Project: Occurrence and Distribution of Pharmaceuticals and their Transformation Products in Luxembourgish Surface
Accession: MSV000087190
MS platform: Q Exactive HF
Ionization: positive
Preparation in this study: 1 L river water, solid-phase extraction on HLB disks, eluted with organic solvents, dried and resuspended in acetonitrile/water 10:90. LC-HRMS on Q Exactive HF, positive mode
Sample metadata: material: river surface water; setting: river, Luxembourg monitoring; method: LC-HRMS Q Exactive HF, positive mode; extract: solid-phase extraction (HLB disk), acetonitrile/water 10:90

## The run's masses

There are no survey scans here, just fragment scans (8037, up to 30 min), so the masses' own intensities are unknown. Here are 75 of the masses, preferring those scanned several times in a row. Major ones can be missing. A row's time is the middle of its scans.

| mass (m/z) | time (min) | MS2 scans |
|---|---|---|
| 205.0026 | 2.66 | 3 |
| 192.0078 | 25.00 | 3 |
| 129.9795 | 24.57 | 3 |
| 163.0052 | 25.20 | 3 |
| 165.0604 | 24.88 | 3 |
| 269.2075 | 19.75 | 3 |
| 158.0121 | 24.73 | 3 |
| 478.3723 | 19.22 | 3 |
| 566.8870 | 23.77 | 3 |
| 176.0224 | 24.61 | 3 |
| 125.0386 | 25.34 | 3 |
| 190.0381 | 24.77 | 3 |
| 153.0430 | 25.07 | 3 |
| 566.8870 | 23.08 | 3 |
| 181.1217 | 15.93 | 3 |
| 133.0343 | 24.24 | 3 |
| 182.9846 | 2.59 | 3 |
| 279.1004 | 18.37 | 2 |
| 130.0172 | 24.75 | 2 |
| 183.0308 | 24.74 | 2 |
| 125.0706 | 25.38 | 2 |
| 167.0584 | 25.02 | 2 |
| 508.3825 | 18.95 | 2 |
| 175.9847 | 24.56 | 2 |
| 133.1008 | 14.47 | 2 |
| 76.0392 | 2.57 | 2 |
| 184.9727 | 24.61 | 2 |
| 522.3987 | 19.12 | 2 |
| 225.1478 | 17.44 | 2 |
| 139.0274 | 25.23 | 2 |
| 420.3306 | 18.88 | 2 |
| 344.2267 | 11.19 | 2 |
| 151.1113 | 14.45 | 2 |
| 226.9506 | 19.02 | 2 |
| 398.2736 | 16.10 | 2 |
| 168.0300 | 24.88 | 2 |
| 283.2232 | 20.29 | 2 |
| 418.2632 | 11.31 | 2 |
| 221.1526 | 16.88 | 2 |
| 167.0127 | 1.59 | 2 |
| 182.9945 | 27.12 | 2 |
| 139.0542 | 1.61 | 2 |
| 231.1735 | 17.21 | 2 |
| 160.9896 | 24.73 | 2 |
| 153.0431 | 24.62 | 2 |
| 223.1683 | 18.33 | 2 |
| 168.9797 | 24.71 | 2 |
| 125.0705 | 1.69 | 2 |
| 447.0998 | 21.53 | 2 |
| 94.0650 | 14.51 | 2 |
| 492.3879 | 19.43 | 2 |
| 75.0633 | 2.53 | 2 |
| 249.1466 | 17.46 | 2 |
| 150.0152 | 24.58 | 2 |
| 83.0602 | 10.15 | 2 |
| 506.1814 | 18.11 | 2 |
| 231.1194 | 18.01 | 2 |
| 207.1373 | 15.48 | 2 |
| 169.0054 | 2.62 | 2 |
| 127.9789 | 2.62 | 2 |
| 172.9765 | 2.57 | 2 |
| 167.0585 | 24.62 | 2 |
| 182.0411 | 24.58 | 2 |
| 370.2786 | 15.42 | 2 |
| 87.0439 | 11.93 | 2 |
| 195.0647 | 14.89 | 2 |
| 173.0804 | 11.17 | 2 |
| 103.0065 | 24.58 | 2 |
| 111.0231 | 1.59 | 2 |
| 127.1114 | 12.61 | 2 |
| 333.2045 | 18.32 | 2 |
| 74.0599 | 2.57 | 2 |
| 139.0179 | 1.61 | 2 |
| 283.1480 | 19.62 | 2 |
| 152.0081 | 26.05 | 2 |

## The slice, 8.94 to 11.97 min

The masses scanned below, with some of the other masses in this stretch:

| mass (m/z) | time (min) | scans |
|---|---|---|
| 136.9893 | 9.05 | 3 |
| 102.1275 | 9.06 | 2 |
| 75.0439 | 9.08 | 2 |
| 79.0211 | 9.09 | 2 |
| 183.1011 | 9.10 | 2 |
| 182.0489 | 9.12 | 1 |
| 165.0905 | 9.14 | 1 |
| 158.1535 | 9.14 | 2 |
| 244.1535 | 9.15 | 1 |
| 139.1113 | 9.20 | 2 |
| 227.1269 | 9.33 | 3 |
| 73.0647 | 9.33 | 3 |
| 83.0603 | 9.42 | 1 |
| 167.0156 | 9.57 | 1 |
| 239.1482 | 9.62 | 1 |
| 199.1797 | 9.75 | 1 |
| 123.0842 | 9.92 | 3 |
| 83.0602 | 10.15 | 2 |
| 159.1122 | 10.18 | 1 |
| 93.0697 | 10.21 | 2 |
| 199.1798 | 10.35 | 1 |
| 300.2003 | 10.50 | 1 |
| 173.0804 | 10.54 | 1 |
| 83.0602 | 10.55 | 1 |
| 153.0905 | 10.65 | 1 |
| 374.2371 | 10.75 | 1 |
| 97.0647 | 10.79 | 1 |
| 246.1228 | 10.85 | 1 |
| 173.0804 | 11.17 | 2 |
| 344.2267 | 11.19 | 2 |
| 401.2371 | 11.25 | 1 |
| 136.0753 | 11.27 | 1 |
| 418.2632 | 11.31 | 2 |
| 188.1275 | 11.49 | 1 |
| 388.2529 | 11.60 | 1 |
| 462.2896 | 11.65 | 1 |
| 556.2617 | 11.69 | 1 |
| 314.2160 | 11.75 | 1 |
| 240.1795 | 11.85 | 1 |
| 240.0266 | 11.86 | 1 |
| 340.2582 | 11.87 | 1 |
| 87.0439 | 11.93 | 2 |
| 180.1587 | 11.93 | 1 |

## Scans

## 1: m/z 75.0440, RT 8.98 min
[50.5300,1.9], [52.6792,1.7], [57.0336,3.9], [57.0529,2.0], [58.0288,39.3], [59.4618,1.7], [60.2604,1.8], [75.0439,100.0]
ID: C3H7O2+; most likely C3H6O2 as [M+H]+. No structure assigned.

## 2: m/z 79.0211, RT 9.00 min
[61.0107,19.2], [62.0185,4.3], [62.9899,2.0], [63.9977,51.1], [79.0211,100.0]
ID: [M+H]+ of C2H6OS: Dimethyl sulfoxide, C[S+](C)[O-]. Estimated probability 0.90.
Peaks: 61.0107: C2H5S+ | 79.0211: precursor
Possible structures for C2H6OS [M+H]+ (probability): Dimethyl sulfoxide, C[S+](C)[O-] 90% | something else 10%

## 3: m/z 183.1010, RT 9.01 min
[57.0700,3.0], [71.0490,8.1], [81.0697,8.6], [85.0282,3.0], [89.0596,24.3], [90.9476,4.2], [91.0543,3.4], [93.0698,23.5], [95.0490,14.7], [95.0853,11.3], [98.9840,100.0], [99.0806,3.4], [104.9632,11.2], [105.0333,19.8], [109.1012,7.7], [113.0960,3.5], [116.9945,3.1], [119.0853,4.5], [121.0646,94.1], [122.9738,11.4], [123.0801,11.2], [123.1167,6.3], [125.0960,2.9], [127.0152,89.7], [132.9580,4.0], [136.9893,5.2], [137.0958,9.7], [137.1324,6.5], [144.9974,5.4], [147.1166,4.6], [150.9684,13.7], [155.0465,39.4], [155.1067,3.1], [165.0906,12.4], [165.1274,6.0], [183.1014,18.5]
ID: C10H15O3+; most likely C10H14O3 as [M+H]+. No structure assigned.

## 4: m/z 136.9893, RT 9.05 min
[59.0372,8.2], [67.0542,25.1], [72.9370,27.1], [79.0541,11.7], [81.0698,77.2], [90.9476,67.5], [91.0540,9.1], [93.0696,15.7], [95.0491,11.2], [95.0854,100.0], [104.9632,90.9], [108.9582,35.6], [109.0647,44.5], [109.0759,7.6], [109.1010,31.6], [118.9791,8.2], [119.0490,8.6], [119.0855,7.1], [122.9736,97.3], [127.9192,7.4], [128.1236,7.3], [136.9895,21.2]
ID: Probably not a sample metabolite as such: iron adduct ion, FeC2H9O3+. Estimated probability 0.97.

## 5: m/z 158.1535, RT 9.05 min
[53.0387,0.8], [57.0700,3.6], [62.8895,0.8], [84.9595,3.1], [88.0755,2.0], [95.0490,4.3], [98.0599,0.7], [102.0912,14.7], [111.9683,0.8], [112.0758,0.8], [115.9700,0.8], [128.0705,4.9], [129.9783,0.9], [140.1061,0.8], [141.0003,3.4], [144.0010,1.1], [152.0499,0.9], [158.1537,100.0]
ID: C9H20NO+; most likely C9H19NO as [M+H]+. No structure assigned. A better scan would help confirm this. Estimated probability 0.90.
Peaks: 53.0387: C4H5+ | 57.0700: C4H9+ | 88.0755: C4H10NO+ | 102.0912: C5H12NO+ | 158.1537: precursor

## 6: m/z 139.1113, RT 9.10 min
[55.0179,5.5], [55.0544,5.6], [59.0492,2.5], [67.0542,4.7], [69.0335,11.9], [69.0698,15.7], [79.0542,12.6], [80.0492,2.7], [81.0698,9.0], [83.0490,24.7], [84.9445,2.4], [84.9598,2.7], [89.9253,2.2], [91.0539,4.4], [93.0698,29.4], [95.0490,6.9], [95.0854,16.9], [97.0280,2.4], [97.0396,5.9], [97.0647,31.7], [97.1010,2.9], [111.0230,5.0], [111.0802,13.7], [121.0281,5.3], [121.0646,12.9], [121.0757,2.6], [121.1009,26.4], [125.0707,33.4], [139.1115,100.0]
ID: The ion is C9H15O+. Estimated probability 0.99.
Peaks: 55.0179: C3H3O+ | 55.0544: C4H7+ | 59.0492: C3H7O+ | 67.0542: C5H7+ | 69.0335: C4H5O+ | 69.0698: C5H9+ | 79.0542: C6H7+ | 81.0698: C6H9+ | 83.0490: C5H7O+ | 91.0539: C7H7+ | 93.0698: C7H9+ | 95.0490: C6H7O+ | 95.0854: C7H11+ | 97.0647: C6H9O+ | 97.1010: C7H13+ | 111.0802: C7H11O+ | 121.1009: C9H13+ | 139.1115: precursor

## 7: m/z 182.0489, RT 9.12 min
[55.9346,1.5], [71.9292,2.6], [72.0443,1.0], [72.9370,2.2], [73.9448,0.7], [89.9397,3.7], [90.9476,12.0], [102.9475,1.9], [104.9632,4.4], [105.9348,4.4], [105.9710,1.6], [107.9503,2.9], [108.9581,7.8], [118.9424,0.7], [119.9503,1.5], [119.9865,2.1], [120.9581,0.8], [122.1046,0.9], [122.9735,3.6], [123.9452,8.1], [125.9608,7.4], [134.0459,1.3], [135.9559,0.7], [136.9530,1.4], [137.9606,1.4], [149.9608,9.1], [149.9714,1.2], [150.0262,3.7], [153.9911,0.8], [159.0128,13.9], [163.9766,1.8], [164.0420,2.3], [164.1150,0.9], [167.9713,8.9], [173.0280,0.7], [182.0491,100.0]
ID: Low-mass fragments fit 134.0459 C5H4N5+, 72.0443 C3H6NO+.

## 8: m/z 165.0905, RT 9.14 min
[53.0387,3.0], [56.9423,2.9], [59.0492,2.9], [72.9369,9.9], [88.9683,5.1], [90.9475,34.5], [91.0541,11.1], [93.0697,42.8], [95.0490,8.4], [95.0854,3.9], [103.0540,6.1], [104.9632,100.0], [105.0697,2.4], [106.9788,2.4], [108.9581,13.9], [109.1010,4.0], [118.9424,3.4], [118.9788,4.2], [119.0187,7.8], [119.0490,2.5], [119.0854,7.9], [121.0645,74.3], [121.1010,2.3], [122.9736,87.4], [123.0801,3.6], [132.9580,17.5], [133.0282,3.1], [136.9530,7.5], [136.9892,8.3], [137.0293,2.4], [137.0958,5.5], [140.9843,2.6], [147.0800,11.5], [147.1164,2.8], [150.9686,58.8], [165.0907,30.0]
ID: Best ion formula, uncertain: C10H13O2+. Some main peaks are unassigned, so the spectrum may be mixed.

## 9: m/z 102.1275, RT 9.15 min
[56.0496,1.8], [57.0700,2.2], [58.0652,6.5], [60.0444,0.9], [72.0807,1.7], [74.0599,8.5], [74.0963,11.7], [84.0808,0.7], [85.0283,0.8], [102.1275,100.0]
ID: [M+H]+ of C6H15N; best candidate, uncertain: Triethylamine, CCN(CC)CC. Estimated probability 0.56. Likely class: Organonitrogen compounds.
Peaks: 57.0700: C4H9+ | 58.0652: C3H8N+ | 72.0807: C4H10N+ | 74.0963: C4H12N+ | 102.1275: precursor
Possible structures for C6H15N [M+H]+ (probability): Triethylamine, CCN(CC)CC 56% | something else 44%

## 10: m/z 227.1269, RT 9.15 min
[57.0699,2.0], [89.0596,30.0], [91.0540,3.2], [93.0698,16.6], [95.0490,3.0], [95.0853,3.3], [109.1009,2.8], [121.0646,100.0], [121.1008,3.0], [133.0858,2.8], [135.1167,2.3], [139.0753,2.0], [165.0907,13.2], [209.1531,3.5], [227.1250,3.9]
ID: C12H19O4+; most likely C12H18O4 as [M+H]+. No structure assigned. Estimated probability 0.82.
Peaks: 89.0596: C4H9O2+ | 93.0698: C7H9+ | 121.0646: C8H9O+ | 165.0907: C10H13O2+ | 227.1250: precursor
Possible structures for C12H18O4 [M+H]+ (probability): 2-[2-(2-phenoxyethoxy)ethoxy]ethanol, OCCOCCOCCOc1ccccc1 43% | something else 57%

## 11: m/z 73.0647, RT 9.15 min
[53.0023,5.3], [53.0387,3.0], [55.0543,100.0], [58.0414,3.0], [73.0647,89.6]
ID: C4H9O+; most likely C4H8O as [M+H]+. No structure assigned. Estimated probability 0.95. Likely class: Organooxygen compounds.
Peaks: 55.0543: C4H7+ | 73.0647: precursor
Possible structures for C4H8O [M+H]+ (probability): Butanone, CCC(C)=O 47% | 2-methylpropanal, CC(C)C=O 11% | something else 42%

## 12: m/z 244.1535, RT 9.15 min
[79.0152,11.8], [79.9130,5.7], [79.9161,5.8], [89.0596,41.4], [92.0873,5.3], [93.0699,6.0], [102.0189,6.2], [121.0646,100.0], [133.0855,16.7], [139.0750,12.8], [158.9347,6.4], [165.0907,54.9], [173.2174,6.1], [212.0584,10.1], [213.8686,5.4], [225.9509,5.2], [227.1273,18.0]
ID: [M+NH4]+ of C12H18O4; best candidate, uncertain: 2-[2-(2-phenoxyethoxy)ethoxy]ethanol, OCCOCCOCCOc1ccccc1. Estimated probability 0.63.
Peaks: 89.0596: C4H9O2+ | 93.0699: C7H9+ | 121.0646: C8H9O+ | 133.0855: C6H13O3+ | 139.0750: C8H11O2+ | 165.0907: C10H13O2+ | 227.1273: C12H19O4+
Possible structures for C12H18O4 [M+NH4]+ (probability): 2-[2-(2-phenoxyethoxy)ethoxy]ethanol, OCCOCCOCCOc1ccccc1 63% | something else 37%

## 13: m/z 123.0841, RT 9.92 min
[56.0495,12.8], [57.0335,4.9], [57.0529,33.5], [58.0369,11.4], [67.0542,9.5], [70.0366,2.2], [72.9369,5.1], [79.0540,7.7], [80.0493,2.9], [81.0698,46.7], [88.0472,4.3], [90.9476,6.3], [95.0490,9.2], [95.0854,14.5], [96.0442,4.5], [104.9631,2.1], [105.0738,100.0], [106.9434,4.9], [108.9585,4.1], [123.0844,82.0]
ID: Precursor loses H2O to 105.0738.

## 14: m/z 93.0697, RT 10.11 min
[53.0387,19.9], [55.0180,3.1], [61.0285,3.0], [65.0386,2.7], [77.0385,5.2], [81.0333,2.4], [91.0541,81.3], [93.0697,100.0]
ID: The ion is C7H9+.

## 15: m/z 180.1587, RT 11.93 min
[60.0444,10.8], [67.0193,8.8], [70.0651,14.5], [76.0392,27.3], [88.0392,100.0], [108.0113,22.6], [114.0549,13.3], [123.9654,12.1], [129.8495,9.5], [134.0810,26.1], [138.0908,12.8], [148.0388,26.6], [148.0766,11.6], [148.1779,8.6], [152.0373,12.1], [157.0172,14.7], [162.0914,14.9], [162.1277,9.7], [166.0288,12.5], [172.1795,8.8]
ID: Unassigned.

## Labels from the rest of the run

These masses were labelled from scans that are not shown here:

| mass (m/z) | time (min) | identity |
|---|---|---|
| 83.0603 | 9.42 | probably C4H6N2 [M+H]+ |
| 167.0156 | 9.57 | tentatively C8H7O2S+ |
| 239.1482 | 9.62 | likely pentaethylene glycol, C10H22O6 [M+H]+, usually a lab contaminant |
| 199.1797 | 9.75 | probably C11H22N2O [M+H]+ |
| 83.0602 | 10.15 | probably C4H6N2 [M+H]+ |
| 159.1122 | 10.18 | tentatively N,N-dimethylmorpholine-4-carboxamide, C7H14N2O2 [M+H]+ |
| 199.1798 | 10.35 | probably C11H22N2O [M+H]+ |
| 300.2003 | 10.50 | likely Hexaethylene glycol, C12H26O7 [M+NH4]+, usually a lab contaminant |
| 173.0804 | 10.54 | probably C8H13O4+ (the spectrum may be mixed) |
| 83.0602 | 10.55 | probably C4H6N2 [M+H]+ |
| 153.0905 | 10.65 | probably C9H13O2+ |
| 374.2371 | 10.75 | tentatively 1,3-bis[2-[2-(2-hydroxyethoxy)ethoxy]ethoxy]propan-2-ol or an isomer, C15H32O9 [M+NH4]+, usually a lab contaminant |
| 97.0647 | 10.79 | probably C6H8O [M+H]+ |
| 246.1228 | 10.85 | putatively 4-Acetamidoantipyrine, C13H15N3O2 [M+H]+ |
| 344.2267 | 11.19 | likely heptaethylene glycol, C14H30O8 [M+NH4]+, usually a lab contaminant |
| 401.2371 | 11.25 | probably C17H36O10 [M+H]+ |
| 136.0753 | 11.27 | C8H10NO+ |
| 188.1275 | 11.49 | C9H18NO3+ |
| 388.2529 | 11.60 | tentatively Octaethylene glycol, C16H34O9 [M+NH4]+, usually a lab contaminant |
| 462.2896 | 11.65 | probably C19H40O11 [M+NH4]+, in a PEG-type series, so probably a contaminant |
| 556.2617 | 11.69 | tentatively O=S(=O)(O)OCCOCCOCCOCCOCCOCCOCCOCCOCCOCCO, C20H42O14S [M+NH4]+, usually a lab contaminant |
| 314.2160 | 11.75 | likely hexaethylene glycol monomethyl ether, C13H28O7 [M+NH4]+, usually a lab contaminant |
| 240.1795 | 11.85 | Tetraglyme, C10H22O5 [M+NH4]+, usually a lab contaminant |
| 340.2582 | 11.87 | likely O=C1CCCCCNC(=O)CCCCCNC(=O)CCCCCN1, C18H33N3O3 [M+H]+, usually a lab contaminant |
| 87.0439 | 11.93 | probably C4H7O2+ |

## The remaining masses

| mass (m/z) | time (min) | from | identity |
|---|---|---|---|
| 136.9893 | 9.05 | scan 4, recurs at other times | probably an iron adduct ion (perhaps background, or a peak's tail) |
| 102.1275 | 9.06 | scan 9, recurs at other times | tentatively Triethylamine, C6H15N [M+H]+, usually a lab contaminant (perhaps background, or a peak's tail) |
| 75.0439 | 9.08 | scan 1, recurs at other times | probably C3H6O2 [M+H]+ (perhaps background, or a peak's tail) |
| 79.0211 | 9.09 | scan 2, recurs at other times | Dimethyl sulfoxide, C2H6OS [M+H]+, usually a lab contaminant (perhaps background, or a peak's tail) |
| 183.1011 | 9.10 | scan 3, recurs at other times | probably C10H14O3 [M+H]+ (perhaps background, or a peak's tail) |
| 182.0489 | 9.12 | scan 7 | unknown |
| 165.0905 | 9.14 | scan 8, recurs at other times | tentatively C10H13O2+ (the spectrum may be mixed) (perhaps background, or a peak's tail) |
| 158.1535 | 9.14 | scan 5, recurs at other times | probably C9H19NO [M+H]+ (perhaps background, or a peak's tail) |
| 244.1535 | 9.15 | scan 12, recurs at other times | tentatively 2-[2-(2-phenoxyethoxy)ethoxy]ethanol, C12H18O4 [M+NH4]+, usually a lab contaminant (perhaps background, or a peak's tail) |
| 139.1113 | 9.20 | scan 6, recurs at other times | C9H15O+ (perhaps background, or a peak's tail) |
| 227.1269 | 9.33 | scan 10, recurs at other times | probably C12H18O4 [M+H]+ (perhaps background, or a peak's tail) |
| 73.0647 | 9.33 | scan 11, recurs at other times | probably C4H8O [M+H]+ (perhaps background, or a peak's tail) |
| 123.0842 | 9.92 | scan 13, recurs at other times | unknown (perhaps background, or a peak's tail) |
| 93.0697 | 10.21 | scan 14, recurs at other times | probably C7H9+ (perhaps background, or a peak's tail) |
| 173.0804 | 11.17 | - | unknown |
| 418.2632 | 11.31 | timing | probably [M+NH4]+ of the molecule that gives 401.2371 (C17H36O10) |
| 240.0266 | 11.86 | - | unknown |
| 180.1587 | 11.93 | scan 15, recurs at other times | unknown (perhaps background, or a peak's tail) |

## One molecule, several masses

- At 11.25 min, 2 masses probably come from one molecule, C17H36O10: 401.2371 [M+H]+ and 418.2632 [M+NH4]+.